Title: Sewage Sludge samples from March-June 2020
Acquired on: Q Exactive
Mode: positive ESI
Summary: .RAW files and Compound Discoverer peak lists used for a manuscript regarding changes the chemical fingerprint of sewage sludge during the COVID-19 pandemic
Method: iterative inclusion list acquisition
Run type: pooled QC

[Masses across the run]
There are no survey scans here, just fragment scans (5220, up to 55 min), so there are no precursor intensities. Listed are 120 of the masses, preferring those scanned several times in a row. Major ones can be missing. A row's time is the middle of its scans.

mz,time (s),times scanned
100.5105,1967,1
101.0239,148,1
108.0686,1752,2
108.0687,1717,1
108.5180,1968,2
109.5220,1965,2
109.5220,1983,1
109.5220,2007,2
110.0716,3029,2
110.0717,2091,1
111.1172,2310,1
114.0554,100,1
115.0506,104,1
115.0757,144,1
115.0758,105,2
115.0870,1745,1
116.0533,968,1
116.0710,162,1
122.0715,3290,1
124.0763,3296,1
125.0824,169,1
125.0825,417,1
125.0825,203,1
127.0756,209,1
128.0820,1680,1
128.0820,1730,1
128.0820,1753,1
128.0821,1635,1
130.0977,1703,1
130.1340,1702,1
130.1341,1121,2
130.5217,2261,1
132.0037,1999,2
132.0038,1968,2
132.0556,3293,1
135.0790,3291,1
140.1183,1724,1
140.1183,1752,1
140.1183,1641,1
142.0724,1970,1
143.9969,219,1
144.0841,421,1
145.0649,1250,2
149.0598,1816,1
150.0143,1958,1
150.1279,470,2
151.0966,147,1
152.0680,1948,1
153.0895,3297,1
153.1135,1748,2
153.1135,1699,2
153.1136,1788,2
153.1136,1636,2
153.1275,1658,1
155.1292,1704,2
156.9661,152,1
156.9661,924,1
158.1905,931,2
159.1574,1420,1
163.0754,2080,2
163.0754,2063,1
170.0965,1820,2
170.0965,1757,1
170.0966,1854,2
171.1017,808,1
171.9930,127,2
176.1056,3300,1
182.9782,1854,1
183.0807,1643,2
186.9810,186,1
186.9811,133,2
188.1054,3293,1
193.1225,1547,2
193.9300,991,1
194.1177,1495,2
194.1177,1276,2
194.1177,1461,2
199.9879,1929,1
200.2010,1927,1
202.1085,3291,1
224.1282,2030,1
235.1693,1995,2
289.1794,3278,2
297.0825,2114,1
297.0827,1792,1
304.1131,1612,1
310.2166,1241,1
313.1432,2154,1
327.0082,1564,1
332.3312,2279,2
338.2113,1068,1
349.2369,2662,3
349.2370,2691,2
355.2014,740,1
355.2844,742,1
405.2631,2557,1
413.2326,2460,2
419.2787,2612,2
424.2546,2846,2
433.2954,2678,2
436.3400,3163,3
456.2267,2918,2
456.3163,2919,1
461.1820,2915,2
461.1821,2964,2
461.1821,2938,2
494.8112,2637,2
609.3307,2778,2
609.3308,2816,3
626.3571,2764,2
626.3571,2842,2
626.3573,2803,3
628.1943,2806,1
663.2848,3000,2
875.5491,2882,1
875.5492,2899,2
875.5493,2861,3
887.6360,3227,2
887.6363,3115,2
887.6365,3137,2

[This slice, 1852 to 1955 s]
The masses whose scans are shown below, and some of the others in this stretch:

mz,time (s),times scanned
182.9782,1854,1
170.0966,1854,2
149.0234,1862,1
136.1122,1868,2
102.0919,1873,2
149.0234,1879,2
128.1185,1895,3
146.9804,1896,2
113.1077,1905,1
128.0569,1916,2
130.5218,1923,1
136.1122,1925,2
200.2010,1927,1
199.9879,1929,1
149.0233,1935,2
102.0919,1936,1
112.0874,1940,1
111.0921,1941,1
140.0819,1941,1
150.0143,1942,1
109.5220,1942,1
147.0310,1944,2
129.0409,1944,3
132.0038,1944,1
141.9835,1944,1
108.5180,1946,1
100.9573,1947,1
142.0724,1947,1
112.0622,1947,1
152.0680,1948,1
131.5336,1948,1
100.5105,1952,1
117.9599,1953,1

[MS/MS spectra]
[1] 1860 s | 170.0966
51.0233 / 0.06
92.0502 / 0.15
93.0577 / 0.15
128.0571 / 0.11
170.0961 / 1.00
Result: Ion formula C12H12N+; adduct and structure open. Estimated probability 1.00. Likely class: Benzene and substituted derivatives.
Fragment ions: 51.0233 C4H3+ | 92.0502 C6H6N+ (C6H6 lost) | 93.0577 C6H7N+• | 170.0961 C12H12N+ (precursor)

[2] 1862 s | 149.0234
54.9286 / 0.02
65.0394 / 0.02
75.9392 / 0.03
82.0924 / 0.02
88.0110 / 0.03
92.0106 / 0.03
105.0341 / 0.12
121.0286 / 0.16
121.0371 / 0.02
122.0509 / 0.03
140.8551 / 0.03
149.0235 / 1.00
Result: Ion formula C8H5O3+; adduct and structure open. Estimated probability 1.00.
Fragment ions: 65.0394 C5H5+ (C3O3 lost) | 105.0341 C7H5O+ (CO2 lost) | 121.0286 C7H5O2+ (CO lost) | 149.0235 C8H5O3+ (precursor)

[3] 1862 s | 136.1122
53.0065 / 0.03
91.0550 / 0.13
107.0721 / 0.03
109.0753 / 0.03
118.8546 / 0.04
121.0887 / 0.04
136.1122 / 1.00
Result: Ion formula C9H14N+; adduct and structure open. Estimated probability 1.00.
Fragment ions: 91.0550 C7H7+ (C2H7N lost) | 121.0887 C8H11N+• | 136.1122 C9H14N+ (precursor)

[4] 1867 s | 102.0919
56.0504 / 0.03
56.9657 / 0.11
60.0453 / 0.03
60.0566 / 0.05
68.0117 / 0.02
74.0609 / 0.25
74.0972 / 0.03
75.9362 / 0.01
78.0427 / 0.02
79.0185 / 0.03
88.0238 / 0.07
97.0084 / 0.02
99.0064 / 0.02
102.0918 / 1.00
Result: Ion formula C5H12NO+; adduct and structure open. Estimated probability 0.92.
Fragment ions: 56.0504 C3H6N+ (C2H6O lost) | 60.0453 C2H6NO+ (C3H6 lost) | 74.0609 C3H8NO+ (C2H4 lost) | 74.0972 C4H12N+ (CO lost) | 102.0918 C5H12NO+ (precursor)

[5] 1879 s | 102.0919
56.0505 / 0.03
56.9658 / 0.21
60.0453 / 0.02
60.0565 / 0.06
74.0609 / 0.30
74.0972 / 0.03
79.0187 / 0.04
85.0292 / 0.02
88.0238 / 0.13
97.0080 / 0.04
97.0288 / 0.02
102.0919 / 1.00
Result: Ion formula C5H12NO+; adduct and structure open. Estimated probability 0.92.
Fragment ions: 56.0505 C3H6N+ (C2H6O lost) | 60.0453 C2H6NO+ (C3H6 lost) | 74.0609 C3H8NO+ (C2H4 lost) | 74.0972 C4H12N+ (CO lost) | 102.0919 C5H12NO+ (precursor)

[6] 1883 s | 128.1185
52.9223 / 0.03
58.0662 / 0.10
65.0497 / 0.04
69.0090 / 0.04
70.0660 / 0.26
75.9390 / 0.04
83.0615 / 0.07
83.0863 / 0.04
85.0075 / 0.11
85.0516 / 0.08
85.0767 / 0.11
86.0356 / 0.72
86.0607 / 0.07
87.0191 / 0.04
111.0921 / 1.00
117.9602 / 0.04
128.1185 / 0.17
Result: Ion formula C6H14N3+; adduct and structure open. Estimated probability 0.99.
Structure candidates for C6H13N3 [M+H]+, most likely first: 0.12 3-(3-aminopropylamino)propanenitrile, N#CCCNCCCN | 0.04 (2-methyl-1,4,5,6-tetrahydropyrimidin-6-yl)methanamine, CC1=NCCC(CN)N1 | 0.84 other
Fragment ions: 58.0662 C3H8N+ (C3H6N2 lost) | 70.0660 C4H8N+ (C2H6N2 lost) | 83.0615 C4H7N2+ (C2H7N lost) | 85.0767 C4H9N2+ (C2H5N lost) | 111.0921 C6H11N2+ (NH3 lost) | 128.1185 C6H14N3+ (precursor)

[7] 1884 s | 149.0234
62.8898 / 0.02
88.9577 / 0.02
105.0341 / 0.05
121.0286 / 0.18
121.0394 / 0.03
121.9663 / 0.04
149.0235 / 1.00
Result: Ion formula C8H5O3+; adduct and structure open. Estimated probability 0.99.
Fragment ions: 105.0341 C7H5O+ (CO2 lost) | 121.0286 C7H5O2+ (CO lost) | 149.0235 C8H5O3+ (precursor)

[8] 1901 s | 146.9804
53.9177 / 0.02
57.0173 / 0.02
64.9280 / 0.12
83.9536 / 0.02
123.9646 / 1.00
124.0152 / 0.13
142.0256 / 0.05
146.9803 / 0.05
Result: Reads as inorganic or metal-containing ion. A better scan would help confirm this. Estimated probability 0.70.

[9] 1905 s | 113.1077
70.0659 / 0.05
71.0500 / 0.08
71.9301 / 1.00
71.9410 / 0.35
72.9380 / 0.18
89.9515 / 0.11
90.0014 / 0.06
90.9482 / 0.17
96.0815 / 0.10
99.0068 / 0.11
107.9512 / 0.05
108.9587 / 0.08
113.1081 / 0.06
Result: Tentative composition C6H13N2+. The call may need more than this one scan. Much of the strong signal is not assigned to this ion.

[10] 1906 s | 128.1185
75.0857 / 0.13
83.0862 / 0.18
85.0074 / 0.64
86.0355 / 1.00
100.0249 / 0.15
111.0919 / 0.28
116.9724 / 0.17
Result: Ion formula C6H14N3+; adduct and structure open. A better scan would help confirm this.

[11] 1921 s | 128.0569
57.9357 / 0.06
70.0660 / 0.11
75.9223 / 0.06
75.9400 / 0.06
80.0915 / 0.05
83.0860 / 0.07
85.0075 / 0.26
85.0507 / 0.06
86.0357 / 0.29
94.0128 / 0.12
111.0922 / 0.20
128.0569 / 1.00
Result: C3H6N5O+; most likely C3H5N5O as [M+H]+. No structure assigned.

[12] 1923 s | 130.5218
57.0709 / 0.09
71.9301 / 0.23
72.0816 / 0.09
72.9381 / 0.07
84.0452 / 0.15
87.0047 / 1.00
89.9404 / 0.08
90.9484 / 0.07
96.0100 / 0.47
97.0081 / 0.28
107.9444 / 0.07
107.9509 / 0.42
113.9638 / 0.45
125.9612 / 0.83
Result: Not annotated.

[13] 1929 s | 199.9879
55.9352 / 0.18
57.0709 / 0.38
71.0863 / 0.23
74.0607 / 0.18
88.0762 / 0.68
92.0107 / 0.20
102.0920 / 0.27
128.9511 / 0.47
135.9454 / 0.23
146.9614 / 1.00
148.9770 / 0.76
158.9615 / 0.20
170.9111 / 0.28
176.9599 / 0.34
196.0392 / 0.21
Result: Not annotated.

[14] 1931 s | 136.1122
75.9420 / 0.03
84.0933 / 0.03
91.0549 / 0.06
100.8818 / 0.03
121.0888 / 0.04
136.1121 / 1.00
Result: Ion formula C9H14N+; adduct and structure open. Estimated probability 0.96.
Fragment ions: 91.0549 C7H7+ (C2H7N lost) | 121.0888 C8H11N+• | 136.1121 C9H14N+ (precursor)

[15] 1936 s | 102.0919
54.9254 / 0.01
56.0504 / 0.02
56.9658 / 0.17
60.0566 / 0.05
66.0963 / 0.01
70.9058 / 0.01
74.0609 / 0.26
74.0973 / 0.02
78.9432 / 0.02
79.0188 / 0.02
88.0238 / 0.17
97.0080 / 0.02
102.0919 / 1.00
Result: Ion formula C5H12NO+; adduct and structure open.

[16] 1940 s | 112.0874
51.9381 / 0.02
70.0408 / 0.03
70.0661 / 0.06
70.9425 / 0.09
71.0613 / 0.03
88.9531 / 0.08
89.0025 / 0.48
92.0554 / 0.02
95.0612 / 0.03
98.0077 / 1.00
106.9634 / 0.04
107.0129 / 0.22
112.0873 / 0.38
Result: C5H10N3+; most likely C5H9N3 as [M+H]+. No structure assigned. Much of the strong signal is not assigned to this ion.

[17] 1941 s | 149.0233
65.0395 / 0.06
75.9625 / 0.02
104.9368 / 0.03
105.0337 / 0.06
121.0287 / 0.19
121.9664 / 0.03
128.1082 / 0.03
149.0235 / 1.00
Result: Ion formula C8H5O3+; adduct and structure open. Estimated probability 1.00.
Fragment ions: 65.0395 C5H5+ (C3O3 lost) | 105.0337 C7H5O+ (CO2 lost) | 121.0287 C7H5O2+ (CO lost) | 149.0235 C8H5O3+ (precursor)

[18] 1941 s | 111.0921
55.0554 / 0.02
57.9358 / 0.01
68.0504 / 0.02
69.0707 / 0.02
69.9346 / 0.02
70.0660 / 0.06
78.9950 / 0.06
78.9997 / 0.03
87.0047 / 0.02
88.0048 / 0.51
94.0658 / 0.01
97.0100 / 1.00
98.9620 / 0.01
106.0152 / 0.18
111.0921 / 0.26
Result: Tentative composition C6H11N2+. The call may need more than this one scan. Much of the strong signal is not assigned to this ion.

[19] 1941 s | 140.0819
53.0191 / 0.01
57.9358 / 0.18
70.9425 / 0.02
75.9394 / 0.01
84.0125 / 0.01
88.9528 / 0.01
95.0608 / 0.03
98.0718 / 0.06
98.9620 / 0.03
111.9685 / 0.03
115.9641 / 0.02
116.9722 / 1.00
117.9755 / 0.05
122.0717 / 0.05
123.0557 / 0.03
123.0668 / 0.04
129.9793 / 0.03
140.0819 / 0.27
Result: C6H10N3O+; most likely C6H9N3O as [M+H]+. No structure assigned. Much of the strong signal is not assigned to this ion.

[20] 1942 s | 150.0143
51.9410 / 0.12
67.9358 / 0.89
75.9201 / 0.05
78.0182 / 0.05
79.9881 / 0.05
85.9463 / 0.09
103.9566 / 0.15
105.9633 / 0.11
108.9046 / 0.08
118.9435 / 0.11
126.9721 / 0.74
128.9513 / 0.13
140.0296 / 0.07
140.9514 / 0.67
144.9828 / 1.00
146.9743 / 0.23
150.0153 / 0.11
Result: Reads as inorganic or metal-containing ion. Estimated probability 0.80.

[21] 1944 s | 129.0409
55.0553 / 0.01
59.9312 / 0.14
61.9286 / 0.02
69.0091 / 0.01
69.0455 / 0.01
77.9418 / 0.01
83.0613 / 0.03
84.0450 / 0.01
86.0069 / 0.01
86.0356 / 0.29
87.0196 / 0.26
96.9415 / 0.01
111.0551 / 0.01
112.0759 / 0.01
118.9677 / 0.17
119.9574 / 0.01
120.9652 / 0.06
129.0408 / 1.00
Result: [M+H]+ of C3H4N4O2; a weak lead is Terbuthylazine-TP MT24 (LM1), Nc1nc(O)nc(O)n1 or something close to it. Estimated probability 0.61.
Structure candidates for C3H4N4O2 [M+H]+, most likely first: 0.36 Terbuthylazine-TP MT24 (LM1), Nc1nc(O)nc(O)n1 | 0.03 N=c1nc(O)ncn1O (in silico) | 0.61 other
Fragment ions: 69.0091 C2HN2O+ (CH4N2O lost) | 87.0196 C2H3N2O2+ (CH2N2 lost) | 129.0408 C3H5N4O2+ (precursor)

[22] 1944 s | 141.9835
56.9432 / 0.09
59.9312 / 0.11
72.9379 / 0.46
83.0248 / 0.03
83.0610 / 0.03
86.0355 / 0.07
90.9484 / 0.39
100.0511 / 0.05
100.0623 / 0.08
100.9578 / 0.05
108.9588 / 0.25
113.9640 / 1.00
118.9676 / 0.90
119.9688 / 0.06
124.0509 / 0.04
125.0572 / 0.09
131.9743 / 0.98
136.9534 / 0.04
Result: Reads as inorganic or metal-containing ion. Estimated probability 0.80.

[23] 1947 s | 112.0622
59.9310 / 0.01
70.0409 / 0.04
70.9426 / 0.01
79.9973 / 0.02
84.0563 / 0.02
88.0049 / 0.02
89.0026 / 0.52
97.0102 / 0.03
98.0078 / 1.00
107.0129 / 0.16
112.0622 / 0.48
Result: Tentative composition C3H6N5+. Much of the strong signal is not assigned to this ion.

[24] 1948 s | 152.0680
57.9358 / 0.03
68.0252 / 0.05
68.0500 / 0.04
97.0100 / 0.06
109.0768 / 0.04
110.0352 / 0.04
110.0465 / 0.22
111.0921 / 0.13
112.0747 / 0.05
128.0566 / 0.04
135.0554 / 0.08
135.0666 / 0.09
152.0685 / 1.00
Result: Small ions: 135.0666 C6H7N4+, 110.0352 C4H4N3O+, 68.0500 C4H6N+.

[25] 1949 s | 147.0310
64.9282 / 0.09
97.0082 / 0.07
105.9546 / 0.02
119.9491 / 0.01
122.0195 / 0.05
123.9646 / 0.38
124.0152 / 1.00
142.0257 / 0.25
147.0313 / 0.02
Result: Reads as inorganic or metal-containing ion. A better scan would help confirm this. Estimated probability 0.77.

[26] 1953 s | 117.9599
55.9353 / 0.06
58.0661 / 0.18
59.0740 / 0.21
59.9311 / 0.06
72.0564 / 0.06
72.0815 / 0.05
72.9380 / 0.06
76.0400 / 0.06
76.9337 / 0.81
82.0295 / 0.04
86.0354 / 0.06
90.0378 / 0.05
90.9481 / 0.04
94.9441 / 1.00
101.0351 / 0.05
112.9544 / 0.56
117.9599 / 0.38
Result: Reads as inorganic or metal-containing ion. Estimated probability 0.80.

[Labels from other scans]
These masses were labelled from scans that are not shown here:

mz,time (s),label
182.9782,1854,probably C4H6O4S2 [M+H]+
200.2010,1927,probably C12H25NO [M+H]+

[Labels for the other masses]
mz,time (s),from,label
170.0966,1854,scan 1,C12H12N+
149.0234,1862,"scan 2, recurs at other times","C8H5O3+ (perhaps background, or a peak's tail)"
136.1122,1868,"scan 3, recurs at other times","C9H14N+ (perhaps background, or a peak's tail)"
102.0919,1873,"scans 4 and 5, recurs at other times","C5H12NO+ (perhaps background, or a peak's tail)"
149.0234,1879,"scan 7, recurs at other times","C8H5O3+ (perhaps background, or a peak's tail)"
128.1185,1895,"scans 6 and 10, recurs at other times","C6H14N3+ (perhaps background, or a peak's tail)"
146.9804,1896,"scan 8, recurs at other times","probably an inorganic or metal-containing ion (perhaps background, or a peak's tail)"
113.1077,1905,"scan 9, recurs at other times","tentatively C6H13N2+ (the spectrum may be mixed) (perhaps background, or a peak's tail)"
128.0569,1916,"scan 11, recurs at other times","probably C3H5N5O [M+H]+ (perhaps background, or a peak's tail)"
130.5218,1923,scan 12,unlabelled
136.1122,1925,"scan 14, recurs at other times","C9H14N+ (perhaps background, or a peak's tail)"
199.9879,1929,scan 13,unlabelled
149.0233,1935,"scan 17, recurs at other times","C8H5O3+ (perhaps background, or a peak's tail)"
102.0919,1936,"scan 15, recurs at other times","probably C5H12NO+ (perhaps background, or a peak's tail)"
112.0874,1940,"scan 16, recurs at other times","probably C5H9N3 [M+H]+ (the spectrum may be mixed) (perhaps background, or a peak's tail)"
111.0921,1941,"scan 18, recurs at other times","tentatively C6H11N2+ (the spectrum may be mixed) (perhaps background, or a peak's tail)"
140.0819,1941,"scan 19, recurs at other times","probably C6H9N3O [M+H]+ (the spectrum may be mixed) (perhaps background, or a peak's tail)"
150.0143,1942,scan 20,probably an inorganic or metal-containing ion
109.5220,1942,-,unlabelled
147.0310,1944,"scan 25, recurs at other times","probably an inorganic or metal-containing ion (perhaps background, or a peak's tail)"
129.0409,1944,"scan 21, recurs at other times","tentatively Terbuthylazine-TP MT24 (LM1) or an isomer, C3H4N4O2 [M+H]+ (perhaps background, or a peak's tail)"
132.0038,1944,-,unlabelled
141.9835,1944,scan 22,probably an inorganic or metal-containing ion
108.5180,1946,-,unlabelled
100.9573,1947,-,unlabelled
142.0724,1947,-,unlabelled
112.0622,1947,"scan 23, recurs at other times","tentatively C3H6N5+ (the spectrum may be mixed) (perhaps background, or a peak's tail)"
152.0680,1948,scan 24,unlabelled
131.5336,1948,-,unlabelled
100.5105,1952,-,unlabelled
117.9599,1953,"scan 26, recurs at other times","probably an inorganic or metal-containing ion (perhaps background, or a peak's tail)"